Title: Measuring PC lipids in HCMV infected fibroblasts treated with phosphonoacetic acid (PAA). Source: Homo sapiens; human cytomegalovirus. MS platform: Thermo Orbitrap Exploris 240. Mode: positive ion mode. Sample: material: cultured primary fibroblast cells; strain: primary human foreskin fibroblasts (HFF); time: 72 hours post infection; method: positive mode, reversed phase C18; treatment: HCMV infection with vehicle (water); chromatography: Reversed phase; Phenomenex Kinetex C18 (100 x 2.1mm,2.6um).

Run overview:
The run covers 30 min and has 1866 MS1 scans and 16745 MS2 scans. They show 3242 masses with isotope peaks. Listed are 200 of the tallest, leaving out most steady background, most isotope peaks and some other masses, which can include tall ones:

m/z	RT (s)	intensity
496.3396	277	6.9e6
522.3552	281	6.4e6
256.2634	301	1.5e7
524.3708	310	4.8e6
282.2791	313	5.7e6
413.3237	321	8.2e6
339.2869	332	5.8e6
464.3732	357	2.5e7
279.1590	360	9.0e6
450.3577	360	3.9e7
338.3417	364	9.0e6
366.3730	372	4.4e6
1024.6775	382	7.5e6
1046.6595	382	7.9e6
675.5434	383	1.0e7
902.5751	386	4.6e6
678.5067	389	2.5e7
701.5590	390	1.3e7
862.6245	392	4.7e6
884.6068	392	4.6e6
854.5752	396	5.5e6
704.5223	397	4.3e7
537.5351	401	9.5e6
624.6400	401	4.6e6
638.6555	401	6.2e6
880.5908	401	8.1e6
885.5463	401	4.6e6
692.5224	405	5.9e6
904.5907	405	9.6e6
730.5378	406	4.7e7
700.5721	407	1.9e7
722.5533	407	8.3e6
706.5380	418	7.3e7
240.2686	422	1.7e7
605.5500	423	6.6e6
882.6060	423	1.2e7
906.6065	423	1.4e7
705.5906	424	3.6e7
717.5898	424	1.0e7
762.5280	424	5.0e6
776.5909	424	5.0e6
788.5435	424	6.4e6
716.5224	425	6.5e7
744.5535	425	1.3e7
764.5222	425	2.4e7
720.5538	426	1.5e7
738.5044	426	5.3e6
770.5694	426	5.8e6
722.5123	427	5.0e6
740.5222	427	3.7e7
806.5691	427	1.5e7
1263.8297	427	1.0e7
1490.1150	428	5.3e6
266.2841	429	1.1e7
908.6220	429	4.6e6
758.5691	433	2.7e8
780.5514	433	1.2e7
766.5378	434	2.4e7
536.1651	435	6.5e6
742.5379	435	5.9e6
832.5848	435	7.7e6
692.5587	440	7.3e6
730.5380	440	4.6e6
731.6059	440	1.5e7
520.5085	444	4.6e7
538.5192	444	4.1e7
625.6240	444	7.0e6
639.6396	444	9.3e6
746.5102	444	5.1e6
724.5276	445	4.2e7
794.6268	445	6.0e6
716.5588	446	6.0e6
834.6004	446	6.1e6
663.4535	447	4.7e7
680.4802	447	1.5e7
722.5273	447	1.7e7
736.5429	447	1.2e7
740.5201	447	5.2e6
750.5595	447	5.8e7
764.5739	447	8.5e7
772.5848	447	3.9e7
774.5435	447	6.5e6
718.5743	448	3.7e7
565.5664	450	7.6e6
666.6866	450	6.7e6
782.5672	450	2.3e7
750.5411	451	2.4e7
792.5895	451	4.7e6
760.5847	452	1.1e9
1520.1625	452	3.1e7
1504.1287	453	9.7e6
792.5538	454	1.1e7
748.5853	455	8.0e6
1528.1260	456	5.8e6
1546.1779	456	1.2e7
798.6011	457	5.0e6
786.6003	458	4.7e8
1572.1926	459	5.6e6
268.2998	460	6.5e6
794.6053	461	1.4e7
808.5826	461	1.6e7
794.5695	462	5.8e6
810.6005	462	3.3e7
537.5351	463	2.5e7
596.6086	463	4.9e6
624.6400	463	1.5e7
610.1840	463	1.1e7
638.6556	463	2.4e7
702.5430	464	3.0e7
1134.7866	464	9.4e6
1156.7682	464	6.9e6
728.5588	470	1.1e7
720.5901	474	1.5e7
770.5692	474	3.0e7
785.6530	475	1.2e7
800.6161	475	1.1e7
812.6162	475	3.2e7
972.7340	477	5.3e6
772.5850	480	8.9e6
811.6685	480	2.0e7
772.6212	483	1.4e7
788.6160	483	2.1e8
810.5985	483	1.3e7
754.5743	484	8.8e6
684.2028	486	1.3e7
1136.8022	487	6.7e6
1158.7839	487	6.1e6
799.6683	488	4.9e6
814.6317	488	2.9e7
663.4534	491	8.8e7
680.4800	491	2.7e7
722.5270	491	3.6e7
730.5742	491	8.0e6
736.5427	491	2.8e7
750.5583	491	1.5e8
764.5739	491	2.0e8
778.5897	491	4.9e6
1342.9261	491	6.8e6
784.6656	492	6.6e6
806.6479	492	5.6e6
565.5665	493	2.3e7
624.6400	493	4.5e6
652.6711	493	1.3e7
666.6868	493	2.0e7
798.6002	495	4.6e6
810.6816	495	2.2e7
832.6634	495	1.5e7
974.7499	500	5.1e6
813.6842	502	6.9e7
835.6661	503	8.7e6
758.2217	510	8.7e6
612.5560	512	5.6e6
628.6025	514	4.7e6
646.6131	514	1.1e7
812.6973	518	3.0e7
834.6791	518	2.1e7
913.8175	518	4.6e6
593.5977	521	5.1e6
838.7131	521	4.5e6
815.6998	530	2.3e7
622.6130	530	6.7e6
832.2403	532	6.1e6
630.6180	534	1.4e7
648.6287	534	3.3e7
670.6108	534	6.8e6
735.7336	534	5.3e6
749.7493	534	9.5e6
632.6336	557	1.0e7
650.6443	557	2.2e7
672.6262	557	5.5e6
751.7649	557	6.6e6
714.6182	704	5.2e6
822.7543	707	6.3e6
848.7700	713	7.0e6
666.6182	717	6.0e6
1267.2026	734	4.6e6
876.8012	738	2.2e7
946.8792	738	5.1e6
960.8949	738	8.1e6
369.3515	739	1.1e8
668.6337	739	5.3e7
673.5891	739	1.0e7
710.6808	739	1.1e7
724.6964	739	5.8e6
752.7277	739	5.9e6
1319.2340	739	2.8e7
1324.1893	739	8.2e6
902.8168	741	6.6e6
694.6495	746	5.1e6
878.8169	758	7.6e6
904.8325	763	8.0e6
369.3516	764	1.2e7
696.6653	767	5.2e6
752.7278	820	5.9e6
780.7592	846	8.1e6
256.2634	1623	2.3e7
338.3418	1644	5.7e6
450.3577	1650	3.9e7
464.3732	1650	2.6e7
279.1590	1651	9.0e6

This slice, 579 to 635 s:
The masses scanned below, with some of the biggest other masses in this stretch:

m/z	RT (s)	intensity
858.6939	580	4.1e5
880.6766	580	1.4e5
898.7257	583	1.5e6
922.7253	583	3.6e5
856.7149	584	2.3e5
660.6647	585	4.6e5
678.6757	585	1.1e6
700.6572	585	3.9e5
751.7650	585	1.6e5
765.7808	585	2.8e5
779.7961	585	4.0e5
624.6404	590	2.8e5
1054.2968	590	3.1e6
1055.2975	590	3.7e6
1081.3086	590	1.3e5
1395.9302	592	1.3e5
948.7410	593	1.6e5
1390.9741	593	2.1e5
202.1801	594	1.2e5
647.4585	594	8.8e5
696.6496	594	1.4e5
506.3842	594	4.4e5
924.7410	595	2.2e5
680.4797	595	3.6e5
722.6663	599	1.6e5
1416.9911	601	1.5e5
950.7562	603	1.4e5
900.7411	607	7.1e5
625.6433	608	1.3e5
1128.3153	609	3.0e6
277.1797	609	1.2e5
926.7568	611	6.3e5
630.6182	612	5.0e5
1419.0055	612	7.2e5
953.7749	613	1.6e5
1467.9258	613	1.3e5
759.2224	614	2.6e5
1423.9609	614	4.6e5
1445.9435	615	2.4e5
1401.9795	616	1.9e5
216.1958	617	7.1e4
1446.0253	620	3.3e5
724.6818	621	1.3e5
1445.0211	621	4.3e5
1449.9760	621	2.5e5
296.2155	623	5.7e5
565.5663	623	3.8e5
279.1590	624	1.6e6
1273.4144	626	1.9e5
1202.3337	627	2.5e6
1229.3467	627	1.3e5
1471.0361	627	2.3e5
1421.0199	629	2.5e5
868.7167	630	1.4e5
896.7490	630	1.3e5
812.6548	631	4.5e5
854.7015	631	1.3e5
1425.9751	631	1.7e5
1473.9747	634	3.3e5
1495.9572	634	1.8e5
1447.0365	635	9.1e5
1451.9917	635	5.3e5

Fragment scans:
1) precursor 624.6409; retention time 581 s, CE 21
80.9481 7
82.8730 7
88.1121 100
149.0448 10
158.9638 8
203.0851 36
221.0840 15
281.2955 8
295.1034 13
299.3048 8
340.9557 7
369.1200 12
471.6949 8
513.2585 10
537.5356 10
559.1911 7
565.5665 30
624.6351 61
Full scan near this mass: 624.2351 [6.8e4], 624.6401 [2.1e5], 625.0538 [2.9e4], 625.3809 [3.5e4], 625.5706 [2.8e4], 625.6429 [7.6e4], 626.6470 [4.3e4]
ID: Neutral losses: C3H9N to 565.5665. Ranked ion formulas (unconfirmed): C39H82N3O2+ 0.08.

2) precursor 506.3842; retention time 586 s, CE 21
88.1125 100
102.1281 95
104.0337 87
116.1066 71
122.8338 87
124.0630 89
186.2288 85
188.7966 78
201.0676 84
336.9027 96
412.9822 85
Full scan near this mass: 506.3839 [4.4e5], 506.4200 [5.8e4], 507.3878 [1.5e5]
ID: Ion formula probably C30H52NO5+. Some main peaks are unassigned, so the spectrum may be mixed.

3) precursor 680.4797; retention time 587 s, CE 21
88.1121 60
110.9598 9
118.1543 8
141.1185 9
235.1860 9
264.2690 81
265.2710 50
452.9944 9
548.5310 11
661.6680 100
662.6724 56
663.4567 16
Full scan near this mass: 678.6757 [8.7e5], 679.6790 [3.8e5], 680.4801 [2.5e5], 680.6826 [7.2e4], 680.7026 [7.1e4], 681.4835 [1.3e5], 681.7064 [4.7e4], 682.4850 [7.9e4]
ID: The ion is C42H67NO4P+. Another ion of the same compound would help confirm this. Some main peaks are unassigned, so the spectrum may be mixed.

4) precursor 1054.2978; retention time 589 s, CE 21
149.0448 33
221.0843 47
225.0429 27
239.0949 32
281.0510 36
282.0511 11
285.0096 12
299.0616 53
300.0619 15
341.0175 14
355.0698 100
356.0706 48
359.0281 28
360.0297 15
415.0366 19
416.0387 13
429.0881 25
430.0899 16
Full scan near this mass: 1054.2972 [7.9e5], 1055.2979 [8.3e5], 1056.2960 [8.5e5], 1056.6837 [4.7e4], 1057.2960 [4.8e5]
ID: Not annotated.

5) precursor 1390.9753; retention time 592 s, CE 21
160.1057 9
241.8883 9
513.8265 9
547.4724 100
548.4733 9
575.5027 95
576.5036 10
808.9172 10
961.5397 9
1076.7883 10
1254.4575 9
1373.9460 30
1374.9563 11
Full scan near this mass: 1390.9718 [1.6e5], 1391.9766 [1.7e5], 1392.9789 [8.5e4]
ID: Ion formula probably C75H142NO17P2+. Some main peaks are unassigned, so the spectrum may be mixed.

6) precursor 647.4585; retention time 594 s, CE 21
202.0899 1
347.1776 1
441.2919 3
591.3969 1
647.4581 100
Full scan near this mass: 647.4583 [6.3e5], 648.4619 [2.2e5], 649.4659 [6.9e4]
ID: Tentatively Irgafos 168, CC(C)(C)c1ccc(OP(Oc2ccc(C(C)(C)C)cc2C(C)(C)C)Oc2ccc(C(C)(C)C)cc2C(C)(C)C)c(C(C)(C)C)c1 (C42H63O3P, [M+H]+).
Candidates for C42H63O3P [M+H]+, with the chance of each:
Irgafos 168, CC(C)(C)c1ccc(OP(Oc2ccc(C(C)(C)C)cc2C(C)(C)C)Oc2ccc(C(C)(C)C)cc2C(C)(C)C)c(C(C)(C)C)c1: 0.51
tris(2,5-dibutylphenyl) phosphite, CCCCc1ccc(CCCC)c(OP(Oc2cc(CCCC)ccc2CCCC)Oc2cc(CCCC)ccc2CCCC)c1: 0.04
other: 0.45
Fragment ions:
647.4581: precursor
591.3969: C38H56O3P+ loss of C4H8
347.1776: C20H28O3P+

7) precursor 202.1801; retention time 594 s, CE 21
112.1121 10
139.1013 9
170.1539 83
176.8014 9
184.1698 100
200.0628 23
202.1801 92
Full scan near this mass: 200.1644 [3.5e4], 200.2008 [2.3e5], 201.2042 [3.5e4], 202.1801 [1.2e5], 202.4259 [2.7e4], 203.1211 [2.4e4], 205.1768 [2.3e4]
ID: C11H24NO2+; most likely C11H23NO2 as [M+H]+. No structure assigned.
Candidates for C11H23NO2 [M+H]+, with the chance of each:
11-aminoundecanoicacid, NCCCCCCCCCCC(=O)O: 0.11
other: 0.89
Fragment ions:
202.1801: precursor
184.1698: C11H22NO+ loss of H2O
170.1539: C10H20NO+ loss of CH4O
112.1121: C7H14N+ loss of C4H10O2

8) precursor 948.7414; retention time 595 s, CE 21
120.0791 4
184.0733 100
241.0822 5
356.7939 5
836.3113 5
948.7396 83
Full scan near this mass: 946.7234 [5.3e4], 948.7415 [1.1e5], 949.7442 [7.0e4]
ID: C56H103NO8P+; most likely C56H102NO8P as [M+H]+. No structure assigned. Likely class: Glycerophospholipids.
Fragment ions:
948.7396: precursor
184.0733: C5H15NO4P+

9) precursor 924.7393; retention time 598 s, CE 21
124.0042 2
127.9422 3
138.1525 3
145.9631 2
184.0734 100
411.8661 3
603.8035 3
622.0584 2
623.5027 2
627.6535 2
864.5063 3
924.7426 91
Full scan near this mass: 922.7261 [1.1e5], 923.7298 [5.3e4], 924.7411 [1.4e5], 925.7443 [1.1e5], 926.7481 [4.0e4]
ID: phosphatidylcholine; PC 46:3; C54H102NO8P; [M+H]+. Sum composition; the individual chains are not resolved.
Fragment ions:
924.7426: precursor
184.0734: C5H15NO4P+

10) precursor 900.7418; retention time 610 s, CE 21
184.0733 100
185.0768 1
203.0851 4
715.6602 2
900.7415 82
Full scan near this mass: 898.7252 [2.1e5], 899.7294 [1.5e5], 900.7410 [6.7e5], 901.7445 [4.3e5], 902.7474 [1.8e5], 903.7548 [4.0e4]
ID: [M+H]+ of PC 44:1, C52H102NO8P.
Fragment ions:
900.7415: precursor
184.0733: C5H15NO4P+

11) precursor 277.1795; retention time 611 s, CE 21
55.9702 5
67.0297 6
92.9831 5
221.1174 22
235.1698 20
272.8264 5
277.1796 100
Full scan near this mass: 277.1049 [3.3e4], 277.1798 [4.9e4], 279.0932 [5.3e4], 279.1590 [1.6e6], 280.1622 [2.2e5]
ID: Ion formula probably C17H25O3+.
Fragment ions:
277.1796: precursor
235.1698: C15H23O2+ loss of C2H2O
221.1174: C13H17O3+ loss of C4H8

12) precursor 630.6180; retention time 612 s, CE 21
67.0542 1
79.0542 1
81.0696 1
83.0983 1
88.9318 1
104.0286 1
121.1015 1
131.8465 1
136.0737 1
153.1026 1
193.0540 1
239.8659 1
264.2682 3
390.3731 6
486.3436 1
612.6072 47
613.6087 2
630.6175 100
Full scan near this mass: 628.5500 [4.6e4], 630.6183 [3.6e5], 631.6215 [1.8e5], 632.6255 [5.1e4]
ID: The ion is C42H80NO2+.
Fragment ions:
630.6175: precursor
612.6072: C42H78NO+ loss of H2O
390.3731: C26H48NO+
264.2682: C18H34N+

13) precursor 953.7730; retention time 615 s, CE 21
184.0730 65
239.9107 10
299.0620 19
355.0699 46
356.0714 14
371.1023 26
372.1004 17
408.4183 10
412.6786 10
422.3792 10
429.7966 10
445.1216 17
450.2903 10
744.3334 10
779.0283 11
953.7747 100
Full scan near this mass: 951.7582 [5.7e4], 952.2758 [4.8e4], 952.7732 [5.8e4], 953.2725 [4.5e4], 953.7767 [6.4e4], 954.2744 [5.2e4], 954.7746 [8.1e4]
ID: Likely siloxane background ion. A better scan would help confirm this. The spectrum may be mixed.

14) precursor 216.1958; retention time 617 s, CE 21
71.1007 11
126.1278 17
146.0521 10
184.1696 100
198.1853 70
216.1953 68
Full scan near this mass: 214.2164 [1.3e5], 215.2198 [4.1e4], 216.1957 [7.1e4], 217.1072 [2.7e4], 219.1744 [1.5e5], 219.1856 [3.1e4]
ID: C12H26NO2+; most likely C12H25NO2 as [M+H]+. No structure assigned.
Fragment ions:
216.1953: precursor
198.1853: C12H24NO+ loss of H2O
184.1696: C11H22NO+ loss of CH4O
126.1278: C8H16N+ loss of C4H10O2

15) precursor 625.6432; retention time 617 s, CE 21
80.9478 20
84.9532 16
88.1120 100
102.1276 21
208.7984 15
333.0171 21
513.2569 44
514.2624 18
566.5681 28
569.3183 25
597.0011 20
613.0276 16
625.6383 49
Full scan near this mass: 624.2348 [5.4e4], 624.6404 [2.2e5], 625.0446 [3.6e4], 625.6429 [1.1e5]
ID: Not annotated.

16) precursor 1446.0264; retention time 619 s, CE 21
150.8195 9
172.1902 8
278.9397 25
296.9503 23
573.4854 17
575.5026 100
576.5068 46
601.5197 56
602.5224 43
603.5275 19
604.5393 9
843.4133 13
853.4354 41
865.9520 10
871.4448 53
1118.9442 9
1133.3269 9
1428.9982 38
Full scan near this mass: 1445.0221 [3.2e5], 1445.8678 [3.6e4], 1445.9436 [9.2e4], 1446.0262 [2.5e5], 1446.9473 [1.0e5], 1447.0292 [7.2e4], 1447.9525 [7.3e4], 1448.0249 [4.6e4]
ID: The ion is C79H148NO17P2+. The selected precursor is its M+1 isotope peak.

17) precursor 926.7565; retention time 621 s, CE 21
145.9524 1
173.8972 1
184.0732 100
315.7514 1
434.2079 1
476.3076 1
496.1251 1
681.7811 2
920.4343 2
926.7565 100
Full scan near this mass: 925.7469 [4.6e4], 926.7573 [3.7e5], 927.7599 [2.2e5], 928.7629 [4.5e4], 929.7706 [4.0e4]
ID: Lipid: PC 46:2 (C54H104NO8P, [M+H]+).
Fragment ions:
926.7565: precursor
184.0732: C5H15NO4P+

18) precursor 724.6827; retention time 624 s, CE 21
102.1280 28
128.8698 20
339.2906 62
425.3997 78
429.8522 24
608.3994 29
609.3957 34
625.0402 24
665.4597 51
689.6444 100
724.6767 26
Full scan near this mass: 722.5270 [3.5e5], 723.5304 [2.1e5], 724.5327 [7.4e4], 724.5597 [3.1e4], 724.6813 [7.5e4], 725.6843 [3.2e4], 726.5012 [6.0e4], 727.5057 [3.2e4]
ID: Ion formula probably C45H90NO5+. The spectrum may be mixed.

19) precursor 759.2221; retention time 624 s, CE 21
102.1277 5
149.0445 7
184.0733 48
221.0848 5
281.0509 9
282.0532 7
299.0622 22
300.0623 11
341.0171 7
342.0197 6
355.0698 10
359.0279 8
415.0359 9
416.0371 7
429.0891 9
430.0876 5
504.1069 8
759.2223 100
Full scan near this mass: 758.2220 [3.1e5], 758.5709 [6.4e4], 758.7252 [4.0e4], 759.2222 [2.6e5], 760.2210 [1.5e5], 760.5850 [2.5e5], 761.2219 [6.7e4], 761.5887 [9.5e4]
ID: Unassigned.

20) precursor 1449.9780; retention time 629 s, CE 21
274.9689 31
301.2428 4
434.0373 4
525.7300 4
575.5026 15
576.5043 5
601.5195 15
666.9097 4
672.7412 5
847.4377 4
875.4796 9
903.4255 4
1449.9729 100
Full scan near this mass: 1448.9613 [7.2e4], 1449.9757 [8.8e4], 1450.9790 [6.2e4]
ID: Tentatively the lipid CL 70:5 (C79H144O17P2, [M+Na]+).

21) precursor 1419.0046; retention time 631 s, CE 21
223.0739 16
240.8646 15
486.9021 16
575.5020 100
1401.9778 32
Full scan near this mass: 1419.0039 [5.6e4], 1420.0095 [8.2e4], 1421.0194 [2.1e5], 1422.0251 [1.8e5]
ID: Ion formula probably C77H146NO17P2+. Some main peaks are unassigned, so the spectrum may be mixed.

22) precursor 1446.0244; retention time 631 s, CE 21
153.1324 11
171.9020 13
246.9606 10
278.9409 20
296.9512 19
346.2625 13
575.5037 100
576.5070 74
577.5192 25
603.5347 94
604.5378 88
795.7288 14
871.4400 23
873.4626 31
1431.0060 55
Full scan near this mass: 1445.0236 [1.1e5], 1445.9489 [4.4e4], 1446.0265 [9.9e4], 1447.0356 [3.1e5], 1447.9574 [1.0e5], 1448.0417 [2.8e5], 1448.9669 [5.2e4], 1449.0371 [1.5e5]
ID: The ion is C79H148NO17P2+. The selected precursor is its M+1 isotope peak.

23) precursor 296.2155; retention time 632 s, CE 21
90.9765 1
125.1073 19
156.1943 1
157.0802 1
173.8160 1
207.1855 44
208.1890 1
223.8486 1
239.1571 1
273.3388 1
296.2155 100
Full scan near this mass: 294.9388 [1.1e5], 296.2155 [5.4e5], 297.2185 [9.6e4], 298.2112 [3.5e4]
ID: Ion formula probably C16H30N3S+.
Fragment ions:
296.2155: precursor
207.1855: C13H23N2+ loss of C3H7NS
125.1073: C7H13N2+

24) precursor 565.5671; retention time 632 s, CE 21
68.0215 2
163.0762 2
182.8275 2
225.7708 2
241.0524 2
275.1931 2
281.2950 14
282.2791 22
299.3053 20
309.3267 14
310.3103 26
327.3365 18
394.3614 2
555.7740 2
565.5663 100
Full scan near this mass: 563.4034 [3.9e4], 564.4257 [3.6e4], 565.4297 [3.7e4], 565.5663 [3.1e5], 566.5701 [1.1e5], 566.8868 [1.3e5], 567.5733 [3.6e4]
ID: Likely N-[2-(hexadecanoylamino)ethyl]octadecanamide, CCCCCCCCCCCCCCCCCC(=O)NCCNC(=O)CCCCCCCCCCCCCCC or a close isomer (C36H72N2O2, [M+H]+).
Fragment ions:
565.5663: precursor
327.3365: C20H43N2O+
310.3103: C20H40NO+
309.3267: C20H41N2+
299.3053: C18H39N2O+
282.2791: C18H36NO+
281.2950: C18H37N2+

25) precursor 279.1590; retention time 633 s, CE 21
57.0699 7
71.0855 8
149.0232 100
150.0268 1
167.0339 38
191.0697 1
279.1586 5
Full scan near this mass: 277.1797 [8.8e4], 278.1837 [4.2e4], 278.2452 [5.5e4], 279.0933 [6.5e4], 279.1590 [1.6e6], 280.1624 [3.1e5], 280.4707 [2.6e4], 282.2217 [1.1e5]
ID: Tentatively MEHP, CCCCC(CC)COC(=O)c1ccccc1C(=O)O (C16H22O4, [M+H]+).
Candidates for C16H22O4 [M+H]+, with the chance of each:
MEHP, CCCCC(CC)COC(=O)c1ccccc1C(=O)O: 0.67
Octyl hydrogen phthalate, CCCCCCCCOC(=O)c1ccccc1C(=O)O: 0.04
other: 0.29
Fragment ions:
279.1586: precursor
167.0339: C8H7O4+
149.0232: C8H5O3+
71.0855: C5H11+
57.0699: C4H9+

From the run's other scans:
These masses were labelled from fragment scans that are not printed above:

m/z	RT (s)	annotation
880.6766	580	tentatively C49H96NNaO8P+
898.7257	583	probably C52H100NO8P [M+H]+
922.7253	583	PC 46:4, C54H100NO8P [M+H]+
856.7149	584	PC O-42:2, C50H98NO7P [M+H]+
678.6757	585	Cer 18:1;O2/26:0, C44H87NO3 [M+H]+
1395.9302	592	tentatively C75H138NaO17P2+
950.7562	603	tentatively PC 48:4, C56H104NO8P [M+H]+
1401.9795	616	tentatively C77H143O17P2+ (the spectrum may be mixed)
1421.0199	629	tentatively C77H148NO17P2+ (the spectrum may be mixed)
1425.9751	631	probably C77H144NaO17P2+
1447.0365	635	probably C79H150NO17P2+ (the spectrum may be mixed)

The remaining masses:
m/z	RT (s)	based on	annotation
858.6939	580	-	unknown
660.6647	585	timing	probably [M+H-H2O]+ of the molecule that gives 678.6757 (Cer 18:1;O2/26:0)
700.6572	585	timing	probably [M+Na]+ of the molecule that gives 678.6757 (Cer 18:1;O2/26:0)
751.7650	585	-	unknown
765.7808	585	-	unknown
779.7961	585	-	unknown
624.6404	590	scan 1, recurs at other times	unknown (perhaps background, or a peak's tail)
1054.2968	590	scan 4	unknown
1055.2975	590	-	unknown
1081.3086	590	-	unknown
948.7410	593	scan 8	probably C56H102NO8P [M+H]+
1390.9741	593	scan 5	tentatively C75H142NO17P2+ (the spectrum may be mixed)
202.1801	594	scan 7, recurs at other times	probably C11H23NO2 [M+H]+ (perhaps background, or a peak's tail)
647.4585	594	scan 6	tentatively Irgafos 168, C42H63O3P [M+H]+, usually a lab contaminant
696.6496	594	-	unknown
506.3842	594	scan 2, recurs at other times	tentatively C30H52NO5+ (the spectrum may be mixed) (perhaps background, or a peak's tail)
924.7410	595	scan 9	PC 46:3, C54H102NO8P [M+H]+
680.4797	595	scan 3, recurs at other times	probably C42H67NO4P+ (the spectrum may be mixed) (perhaps background, or a peak's tail)
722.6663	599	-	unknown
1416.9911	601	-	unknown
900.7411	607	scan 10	PC 44:1, C52H102NO8P [M+H]+
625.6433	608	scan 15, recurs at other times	unknown (perhaps background, or a peak's tail)
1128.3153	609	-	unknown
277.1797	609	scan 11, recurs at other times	tentatively C17H25O3+ (perhaps background, or a peak's tail)
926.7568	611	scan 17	PC 46:2, C54H104NO8P [M+H]+
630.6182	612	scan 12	C42H80NO2+
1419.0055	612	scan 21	tentatively C77H146NO17P2+ (the spectrum may be mixed), which with 1423.9609 and 1445.9435 fits [M+NH4]+ of C77H142O17P2
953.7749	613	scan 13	probably a siloxane background ion
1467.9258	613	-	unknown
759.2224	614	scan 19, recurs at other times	unknown (perhaps background, or a peak's tail)
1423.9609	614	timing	probably [M+Na]+ of the molecule that gives 1419.0055 (tentatively C77H142O17P2)
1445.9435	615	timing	probably [M+2Na-H]+ of the molecule that gives 1419.0055 (tentatively C77H142O17P2)
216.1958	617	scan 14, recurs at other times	probably C12H25NO2 [M+H]+ (perhaps background, or a peak's tail)
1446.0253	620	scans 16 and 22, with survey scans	probably an isotope peak of 1445.0211
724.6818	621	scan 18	tentatively C45H90NO5+ (the spectrum may be mixed)
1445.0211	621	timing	probably [M+NH4]+ of the molecule that gives 1449.9760 (tentatively CL 70:5)
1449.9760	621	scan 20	tentatively CL 70:5, C79H144O17P2 [M+Na]+
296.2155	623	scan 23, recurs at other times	tentatively C16H30N3S+ (perhaps background, or a peak's tail)
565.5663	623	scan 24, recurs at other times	likely N-[2-(hexadecanoylamino)ethyl]octadecanamide or an isomer, C36H72N2O2 [M+H]+, usually a lab contaminant (perhaps background, or a peak's tail)
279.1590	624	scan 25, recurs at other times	tentatively MEHP, C16H22O4 [M+H]+, usually a lab contaminant (perhaps background, or a peak's tail)
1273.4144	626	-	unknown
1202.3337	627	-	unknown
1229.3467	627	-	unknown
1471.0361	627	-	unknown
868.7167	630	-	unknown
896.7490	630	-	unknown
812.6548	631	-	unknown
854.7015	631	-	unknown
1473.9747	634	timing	probably [M+2Na-H]+ of the molecule that gives 1447.0365 (C79H146O17P2)
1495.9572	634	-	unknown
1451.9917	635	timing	probably [M+Na]+ of the molecule that gives 1447.0365 (C79H146O17P2)

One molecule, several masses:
- At 585 s, 3 masses probably come from one molecule, Cer 18:1;O2/26:0 (C44H87NO3): 678.6757 [M+H]+, 700.6572 [M+Na]+ and 660.6647 [M+H-H2O]+.
- At 612 s, 3 masses probably come from one molecule, C77H142O17P2: 1419.0055 [M+NH4]+, 1423.9609 [M+Na]+ and 1445.9435 [M+2Na-H]+.
- At 621 s, 2 masses probably come from one molecule, tentatively CL 70:5 (C79H144O17P2): 1449.9760 [M+Na]+ and 1445.0211 [M+NH4]+.
- At 635 s, 3 masses probably come from one molecule, C79H146O17P2: 1447.0365 [M+NH4]+, 1451.9917 [M+Na]+ and 1473.9747 [M+2Na-H]+.